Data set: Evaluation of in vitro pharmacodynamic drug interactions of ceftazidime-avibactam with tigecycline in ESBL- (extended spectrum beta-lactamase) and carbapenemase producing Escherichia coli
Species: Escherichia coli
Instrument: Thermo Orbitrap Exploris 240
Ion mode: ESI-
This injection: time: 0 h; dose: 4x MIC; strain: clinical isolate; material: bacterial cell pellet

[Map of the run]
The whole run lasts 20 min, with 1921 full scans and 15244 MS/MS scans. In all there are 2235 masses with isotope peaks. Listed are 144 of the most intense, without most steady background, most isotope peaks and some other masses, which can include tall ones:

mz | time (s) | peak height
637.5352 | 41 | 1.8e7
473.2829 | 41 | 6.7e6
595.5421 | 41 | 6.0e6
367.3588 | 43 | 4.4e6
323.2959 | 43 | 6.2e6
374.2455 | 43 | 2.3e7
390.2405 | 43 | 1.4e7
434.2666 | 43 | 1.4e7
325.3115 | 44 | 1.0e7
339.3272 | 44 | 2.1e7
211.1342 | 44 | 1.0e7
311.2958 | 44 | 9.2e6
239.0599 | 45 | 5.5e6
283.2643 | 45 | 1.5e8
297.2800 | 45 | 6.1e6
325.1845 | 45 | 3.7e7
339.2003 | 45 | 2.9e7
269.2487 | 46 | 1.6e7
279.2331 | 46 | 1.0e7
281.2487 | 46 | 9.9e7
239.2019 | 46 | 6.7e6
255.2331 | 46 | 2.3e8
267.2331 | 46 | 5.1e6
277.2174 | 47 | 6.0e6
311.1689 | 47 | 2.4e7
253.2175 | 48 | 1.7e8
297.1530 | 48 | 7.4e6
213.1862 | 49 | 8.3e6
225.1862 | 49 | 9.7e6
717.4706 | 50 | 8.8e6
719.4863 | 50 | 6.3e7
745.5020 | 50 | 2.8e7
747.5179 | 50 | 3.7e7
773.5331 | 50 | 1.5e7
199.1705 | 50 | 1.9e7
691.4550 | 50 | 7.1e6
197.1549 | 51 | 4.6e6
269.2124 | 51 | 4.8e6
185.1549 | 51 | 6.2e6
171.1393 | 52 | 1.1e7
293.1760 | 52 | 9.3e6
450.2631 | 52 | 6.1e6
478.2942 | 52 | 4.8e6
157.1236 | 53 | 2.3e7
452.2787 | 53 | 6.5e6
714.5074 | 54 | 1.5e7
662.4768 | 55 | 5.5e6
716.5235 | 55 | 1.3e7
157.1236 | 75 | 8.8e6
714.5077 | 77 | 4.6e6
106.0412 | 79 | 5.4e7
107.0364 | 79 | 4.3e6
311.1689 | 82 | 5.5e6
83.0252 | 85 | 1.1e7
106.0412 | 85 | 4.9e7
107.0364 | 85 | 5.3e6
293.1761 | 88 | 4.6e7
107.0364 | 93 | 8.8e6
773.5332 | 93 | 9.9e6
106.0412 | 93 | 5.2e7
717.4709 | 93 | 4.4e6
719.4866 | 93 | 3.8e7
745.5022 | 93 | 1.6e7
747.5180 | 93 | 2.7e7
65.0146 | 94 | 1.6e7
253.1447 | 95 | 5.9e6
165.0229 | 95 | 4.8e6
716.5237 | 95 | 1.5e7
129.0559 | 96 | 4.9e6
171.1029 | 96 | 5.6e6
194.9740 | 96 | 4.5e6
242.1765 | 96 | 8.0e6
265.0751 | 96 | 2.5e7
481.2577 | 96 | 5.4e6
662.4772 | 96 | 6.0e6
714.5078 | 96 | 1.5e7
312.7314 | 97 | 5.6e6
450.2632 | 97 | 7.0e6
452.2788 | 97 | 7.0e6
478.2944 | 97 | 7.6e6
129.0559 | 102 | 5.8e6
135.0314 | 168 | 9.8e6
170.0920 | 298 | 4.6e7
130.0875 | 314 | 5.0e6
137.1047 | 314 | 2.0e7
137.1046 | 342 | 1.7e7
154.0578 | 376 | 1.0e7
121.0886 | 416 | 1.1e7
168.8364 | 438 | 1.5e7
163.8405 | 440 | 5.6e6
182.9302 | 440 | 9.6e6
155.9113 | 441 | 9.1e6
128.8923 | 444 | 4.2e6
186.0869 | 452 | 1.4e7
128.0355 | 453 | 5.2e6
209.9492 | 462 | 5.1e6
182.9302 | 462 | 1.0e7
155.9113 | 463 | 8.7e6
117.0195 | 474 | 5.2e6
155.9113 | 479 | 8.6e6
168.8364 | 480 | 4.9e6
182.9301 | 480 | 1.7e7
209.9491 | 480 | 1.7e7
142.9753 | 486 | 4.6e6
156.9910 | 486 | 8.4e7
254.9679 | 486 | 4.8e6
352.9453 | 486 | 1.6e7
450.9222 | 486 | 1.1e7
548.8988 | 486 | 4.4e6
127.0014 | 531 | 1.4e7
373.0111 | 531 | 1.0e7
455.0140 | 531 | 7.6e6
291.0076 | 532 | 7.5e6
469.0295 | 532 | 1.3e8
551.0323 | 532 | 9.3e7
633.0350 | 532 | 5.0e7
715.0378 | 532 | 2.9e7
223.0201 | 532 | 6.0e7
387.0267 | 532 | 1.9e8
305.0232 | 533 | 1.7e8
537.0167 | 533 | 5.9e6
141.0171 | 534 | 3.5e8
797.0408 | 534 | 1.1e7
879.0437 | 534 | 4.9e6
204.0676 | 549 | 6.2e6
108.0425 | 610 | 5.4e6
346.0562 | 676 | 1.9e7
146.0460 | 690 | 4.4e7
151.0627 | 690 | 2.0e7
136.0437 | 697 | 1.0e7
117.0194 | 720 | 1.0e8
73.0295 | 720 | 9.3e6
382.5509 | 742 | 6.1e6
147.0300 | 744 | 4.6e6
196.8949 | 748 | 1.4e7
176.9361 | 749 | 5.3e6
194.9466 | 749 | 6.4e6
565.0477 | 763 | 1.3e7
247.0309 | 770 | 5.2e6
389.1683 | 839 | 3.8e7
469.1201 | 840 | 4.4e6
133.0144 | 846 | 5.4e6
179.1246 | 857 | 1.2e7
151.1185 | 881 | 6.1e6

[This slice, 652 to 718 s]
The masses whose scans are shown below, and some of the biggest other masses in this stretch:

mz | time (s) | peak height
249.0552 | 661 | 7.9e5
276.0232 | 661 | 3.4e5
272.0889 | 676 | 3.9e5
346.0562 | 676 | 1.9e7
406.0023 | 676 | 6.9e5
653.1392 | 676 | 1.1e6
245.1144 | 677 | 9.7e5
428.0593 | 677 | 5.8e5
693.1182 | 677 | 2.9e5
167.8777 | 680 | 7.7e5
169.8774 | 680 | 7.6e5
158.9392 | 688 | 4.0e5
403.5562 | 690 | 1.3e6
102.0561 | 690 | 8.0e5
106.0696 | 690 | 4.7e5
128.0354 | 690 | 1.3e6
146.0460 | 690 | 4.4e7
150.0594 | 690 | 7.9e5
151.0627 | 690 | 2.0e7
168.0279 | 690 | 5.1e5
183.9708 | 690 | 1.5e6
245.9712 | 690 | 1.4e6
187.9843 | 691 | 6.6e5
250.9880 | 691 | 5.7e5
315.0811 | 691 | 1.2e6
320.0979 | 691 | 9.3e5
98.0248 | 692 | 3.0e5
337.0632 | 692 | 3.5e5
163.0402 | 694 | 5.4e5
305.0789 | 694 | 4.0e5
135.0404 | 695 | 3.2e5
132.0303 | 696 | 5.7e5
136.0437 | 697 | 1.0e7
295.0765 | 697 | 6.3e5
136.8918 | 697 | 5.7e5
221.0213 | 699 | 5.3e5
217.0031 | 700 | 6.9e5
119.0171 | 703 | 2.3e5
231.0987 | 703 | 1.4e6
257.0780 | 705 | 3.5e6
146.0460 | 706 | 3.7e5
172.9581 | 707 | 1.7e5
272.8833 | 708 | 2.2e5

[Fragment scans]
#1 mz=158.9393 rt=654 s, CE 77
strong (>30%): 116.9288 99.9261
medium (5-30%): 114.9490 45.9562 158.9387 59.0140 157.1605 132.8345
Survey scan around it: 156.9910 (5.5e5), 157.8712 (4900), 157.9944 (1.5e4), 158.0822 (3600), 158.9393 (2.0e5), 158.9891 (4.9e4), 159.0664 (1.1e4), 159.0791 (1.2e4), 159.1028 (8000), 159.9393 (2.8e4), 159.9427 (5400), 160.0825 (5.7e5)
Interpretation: Likely inorganic or metal-containing ion. (p = 0.80)

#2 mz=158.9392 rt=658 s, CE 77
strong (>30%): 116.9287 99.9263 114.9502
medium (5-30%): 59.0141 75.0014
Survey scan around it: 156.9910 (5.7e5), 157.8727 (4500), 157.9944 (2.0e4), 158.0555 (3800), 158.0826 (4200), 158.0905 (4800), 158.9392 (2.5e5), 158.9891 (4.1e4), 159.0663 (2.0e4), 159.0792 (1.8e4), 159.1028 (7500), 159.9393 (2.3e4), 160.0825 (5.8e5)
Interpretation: Likely inorganic or metal-containing ion. (p = 0.80)

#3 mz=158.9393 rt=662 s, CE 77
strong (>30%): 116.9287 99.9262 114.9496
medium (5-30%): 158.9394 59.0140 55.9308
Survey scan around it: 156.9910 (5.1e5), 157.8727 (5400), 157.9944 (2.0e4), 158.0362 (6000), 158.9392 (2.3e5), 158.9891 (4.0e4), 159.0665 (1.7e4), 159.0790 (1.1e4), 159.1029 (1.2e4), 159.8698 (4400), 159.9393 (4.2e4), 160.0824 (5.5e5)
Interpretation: Likely inorganic or metal-containing ion. (p = 0.80)

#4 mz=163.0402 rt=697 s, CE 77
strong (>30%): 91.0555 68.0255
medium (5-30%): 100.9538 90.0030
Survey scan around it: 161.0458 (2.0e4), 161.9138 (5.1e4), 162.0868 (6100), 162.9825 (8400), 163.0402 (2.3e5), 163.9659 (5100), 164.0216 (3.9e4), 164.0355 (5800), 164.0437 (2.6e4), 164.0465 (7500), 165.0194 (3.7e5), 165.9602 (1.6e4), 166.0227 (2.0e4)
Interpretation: Likely formula C9H8O3 ([M-H]-, ion C9H7O3-). (p = 0.97).
Possible structures for C9H8O3 [M-H]- (probability):
Phenylpyruvic acid, O=C(O)C(=O)Cc1ccccc1 (36%)
4-oxatricyclo[5.2.1.02,6]dec-1-ene-3,5-dione, O=C1OC(=O)C2C1=C1CCC2C1 (8%)
none of these (56%)

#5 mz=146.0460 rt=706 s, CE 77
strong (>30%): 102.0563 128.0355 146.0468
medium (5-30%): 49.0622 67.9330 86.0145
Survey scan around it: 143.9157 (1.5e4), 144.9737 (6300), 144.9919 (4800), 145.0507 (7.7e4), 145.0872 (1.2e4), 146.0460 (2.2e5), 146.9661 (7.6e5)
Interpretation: [M-H]- of C5H9NO4; best candidate, uncertain: glutamic acid, NC(CCC(=O)O)C(=O)O. (p = 0.56). Class: Carboxylic acids and derivatives. A better scan would help confirm this.
Possible structures for C5H9NO4 [M-H]- (probability):
glutamic acid, NC(CCC(=O)O)C(=O)O (56%)
threo-beta-Methylaspartic acid, CC(C(=O)O)C(N)C(=O)O (5%)
3-Aminopentanedioic acid, NC(CC(=O)O)CC(=O)O (5%)
none of these (34%)

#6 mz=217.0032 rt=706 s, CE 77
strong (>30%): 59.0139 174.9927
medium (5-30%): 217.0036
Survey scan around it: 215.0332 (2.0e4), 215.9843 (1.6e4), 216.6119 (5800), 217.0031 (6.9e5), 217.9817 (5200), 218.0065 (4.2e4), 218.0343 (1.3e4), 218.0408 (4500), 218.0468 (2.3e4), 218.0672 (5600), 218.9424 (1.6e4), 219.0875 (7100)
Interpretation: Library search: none. No confident formula. Mass differences fit C2H2O to 174.9927.

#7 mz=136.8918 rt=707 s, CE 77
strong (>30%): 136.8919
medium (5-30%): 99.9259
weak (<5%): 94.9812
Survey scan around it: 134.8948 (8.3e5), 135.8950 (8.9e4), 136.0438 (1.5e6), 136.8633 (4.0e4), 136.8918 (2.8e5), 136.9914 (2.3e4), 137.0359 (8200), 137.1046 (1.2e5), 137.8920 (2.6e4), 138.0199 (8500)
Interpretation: Likely inorganic or metal-containing ion. A better scan would help confirm this. (p = 0.77)

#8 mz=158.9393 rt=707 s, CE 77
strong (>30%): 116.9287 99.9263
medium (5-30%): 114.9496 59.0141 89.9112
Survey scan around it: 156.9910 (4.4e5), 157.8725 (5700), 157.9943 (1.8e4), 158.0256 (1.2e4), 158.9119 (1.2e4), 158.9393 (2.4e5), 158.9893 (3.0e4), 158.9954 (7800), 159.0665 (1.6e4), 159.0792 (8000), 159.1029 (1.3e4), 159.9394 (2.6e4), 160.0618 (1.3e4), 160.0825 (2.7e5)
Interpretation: Likely inorganic or metal-containing ion. (p = 0.80)

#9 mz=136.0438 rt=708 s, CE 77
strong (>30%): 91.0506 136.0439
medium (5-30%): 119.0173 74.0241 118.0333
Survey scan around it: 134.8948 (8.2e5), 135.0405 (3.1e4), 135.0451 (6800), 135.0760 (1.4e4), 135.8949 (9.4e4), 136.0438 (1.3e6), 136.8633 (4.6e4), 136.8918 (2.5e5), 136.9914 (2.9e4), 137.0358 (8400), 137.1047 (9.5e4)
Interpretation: Tentative composition C4H10NO2S-. Much of the strong signal is not assigned to this ion.

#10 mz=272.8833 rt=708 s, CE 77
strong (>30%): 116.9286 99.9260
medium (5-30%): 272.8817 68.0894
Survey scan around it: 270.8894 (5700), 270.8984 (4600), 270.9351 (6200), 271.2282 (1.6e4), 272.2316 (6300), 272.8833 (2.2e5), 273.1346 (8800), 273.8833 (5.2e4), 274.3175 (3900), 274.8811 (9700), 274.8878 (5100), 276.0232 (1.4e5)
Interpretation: Likely inorganic or metal-containing ion. A better scan would help confirm this. (p = 0.78)

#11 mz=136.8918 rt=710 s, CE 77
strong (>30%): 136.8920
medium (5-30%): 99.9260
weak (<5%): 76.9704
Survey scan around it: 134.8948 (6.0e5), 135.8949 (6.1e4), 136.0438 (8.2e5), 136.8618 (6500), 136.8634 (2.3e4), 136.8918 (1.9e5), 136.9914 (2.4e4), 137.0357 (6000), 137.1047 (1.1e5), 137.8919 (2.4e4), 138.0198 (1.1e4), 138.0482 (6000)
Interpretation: Likely inorganic or metal-containing ion. A better scan would help confirm this. (p = 0.75)

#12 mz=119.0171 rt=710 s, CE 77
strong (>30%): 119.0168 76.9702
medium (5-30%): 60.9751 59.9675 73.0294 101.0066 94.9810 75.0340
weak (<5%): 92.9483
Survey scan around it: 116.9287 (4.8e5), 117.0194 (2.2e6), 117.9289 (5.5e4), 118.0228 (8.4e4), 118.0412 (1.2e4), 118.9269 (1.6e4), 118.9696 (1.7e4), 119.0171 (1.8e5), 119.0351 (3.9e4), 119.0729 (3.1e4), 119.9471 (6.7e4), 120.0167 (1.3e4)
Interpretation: Peaks explained: 76.9702 CHO2S-, 73.0294 C3H5O2-, 60.9751 CHOS-. Tentative composition C4H7O2S-. (p = 0.51) Class: Sulfonyls.

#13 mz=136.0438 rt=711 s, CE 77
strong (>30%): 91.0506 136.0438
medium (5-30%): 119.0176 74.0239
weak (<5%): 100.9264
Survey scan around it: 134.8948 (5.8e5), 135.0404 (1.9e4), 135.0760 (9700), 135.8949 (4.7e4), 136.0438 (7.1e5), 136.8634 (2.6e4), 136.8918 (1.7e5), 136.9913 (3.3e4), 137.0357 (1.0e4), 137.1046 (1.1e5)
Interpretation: Assigned product ions: 119.0176 C4H7O2S-, 74.0239 C2H4NO2-. Tentative composition C4H10NO2S-.

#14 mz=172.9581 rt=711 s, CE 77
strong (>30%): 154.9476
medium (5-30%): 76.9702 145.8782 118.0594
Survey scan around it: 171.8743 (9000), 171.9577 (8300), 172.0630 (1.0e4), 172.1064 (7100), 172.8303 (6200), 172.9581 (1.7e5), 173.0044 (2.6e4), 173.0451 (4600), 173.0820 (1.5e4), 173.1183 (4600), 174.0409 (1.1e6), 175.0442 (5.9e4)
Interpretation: Likely inorganic or metal-containing ion. (p = 0.65)

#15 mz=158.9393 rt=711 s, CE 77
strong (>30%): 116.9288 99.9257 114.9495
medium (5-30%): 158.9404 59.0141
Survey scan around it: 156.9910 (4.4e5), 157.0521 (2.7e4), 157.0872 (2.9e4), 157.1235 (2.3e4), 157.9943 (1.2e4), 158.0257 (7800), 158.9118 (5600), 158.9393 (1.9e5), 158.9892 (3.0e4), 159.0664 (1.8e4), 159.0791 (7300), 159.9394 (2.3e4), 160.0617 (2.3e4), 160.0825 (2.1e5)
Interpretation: Likely inorganic or metal-containing ion. (p = 0.80)

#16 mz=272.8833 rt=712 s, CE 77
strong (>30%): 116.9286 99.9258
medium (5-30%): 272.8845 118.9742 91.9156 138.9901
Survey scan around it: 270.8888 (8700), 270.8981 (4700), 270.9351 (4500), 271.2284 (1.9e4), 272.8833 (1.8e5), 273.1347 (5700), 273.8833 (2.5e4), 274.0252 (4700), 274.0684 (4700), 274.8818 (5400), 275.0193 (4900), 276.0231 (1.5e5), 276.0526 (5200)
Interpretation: Likely inorganic or metal-containing ion. (p = 0.65)

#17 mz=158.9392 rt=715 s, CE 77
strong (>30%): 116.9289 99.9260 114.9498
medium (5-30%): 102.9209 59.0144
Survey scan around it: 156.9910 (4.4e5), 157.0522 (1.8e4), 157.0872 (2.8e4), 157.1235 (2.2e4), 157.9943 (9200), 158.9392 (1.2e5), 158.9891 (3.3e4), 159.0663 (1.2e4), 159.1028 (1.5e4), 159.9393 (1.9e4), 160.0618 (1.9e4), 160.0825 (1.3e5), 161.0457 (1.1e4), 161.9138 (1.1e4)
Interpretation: Likely inorganic or metal-containing ion. (p = 0.80)

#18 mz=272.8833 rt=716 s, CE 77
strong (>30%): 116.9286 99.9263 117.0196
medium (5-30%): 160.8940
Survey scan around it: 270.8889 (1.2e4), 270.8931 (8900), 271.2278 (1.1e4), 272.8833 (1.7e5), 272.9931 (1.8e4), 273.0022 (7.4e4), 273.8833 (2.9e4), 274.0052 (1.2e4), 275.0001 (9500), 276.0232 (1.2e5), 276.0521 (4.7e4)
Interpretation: Likely inorganic or metal-containing ion. (p = 0.80)

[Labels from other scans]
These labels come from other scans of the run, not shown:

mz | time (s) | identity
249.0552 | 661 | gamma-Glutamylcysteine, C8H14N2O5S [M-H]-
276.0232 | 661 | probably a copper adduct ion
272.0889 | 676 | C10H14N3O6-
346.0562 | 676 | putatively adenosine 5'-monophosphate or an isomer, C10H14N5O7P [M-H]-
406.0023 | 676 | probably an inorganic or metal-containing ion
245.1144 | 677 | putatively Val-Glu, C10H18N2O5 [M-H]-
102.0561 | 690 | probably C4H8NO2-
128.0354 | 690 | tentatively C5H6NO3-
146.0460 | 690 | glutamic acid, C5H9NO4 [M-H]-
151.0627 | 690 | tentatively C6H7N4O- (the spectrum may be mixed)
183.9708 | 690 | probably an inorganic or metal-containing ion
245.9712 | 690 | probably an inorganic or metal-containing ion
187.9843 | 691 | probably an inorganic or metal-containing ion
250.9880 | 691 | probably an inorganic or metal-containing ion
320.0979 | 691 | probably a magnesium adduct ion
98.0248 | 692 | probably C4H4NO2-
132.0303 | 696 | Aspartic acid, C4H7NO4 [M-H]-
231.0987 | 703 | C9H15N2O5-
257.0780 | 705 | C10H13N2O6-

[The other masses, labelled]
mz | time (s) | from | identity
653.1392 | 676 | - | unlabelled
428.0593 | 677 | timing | probably [M-H+CH3COONa]- of the molecule that gives 346.0562 (putatively adenosine 5'-monophosphate or an isomer)
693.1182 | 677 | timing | probably [2M-H]- of the molecule that gives 346.0562 (putatively adenosine 5'-monophosphate or an isomer)
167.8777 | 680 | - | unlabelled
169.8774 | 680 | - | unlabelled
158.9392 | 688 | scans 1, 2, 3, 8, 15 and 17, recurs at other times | probably an inorganic or metal-containing ion (perhaps background, or a peak's tail)
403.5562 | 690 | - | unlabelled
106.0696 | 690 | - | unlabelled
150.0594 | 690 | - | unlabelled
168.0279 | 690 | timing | probably [M+Na-2H]- of the molecule that gives 146.0460 (glutamic acid)
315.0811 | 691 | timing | probably [2M+Na-2H]- of the molecule that gives 146.0460 (glutamic acid)
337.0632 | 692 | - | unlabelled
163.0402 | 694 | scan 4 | probably C9H8O3 [M-H]-
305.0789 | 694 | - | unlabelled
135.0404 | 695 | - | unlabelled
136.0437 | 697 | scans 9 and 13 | tentatively C4H10NO2S- (the spectrum may be mixed)
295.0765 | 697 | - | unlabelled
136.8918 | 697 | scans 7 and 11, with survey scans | probably an isotope peak of 134.8948
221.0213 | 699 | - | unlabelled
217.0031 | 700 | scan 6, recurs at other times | unlabelled (perhaps background, or a peak's tail)
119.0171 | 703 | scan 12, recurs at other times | tentatively C4H7O2S- (perhaps background, or a peak's tail)
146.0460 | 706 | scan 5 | tentatively glutamic acid, C5H9NO4 [M-H]-
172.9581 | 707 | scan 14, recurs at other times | probably an inorganic or metal-containing ion (perhaps background, or a peak's tail)
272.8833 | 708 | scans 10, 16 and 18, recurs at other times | probably an inorganic or metal-containing ion (perhaps background, or a peak's tail)

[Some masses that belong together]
- At 676 s, 3 masses probably come from one molecule, putatively adenosine 5'-monophosphate or an isomer (C10H14N5O7P): 346.0562 [M-H]-, 428.0593 [M-H+CH3COONa]- and 693.1182 [2M-H]-.
- At 690 s, 3 masses probably come from one molecule, glutamic acid (C5H9NO4): 146.0460 [M-H]-, 168.0279 [M+Na-2H]- and 315.0811 [2M+Na-2H]-.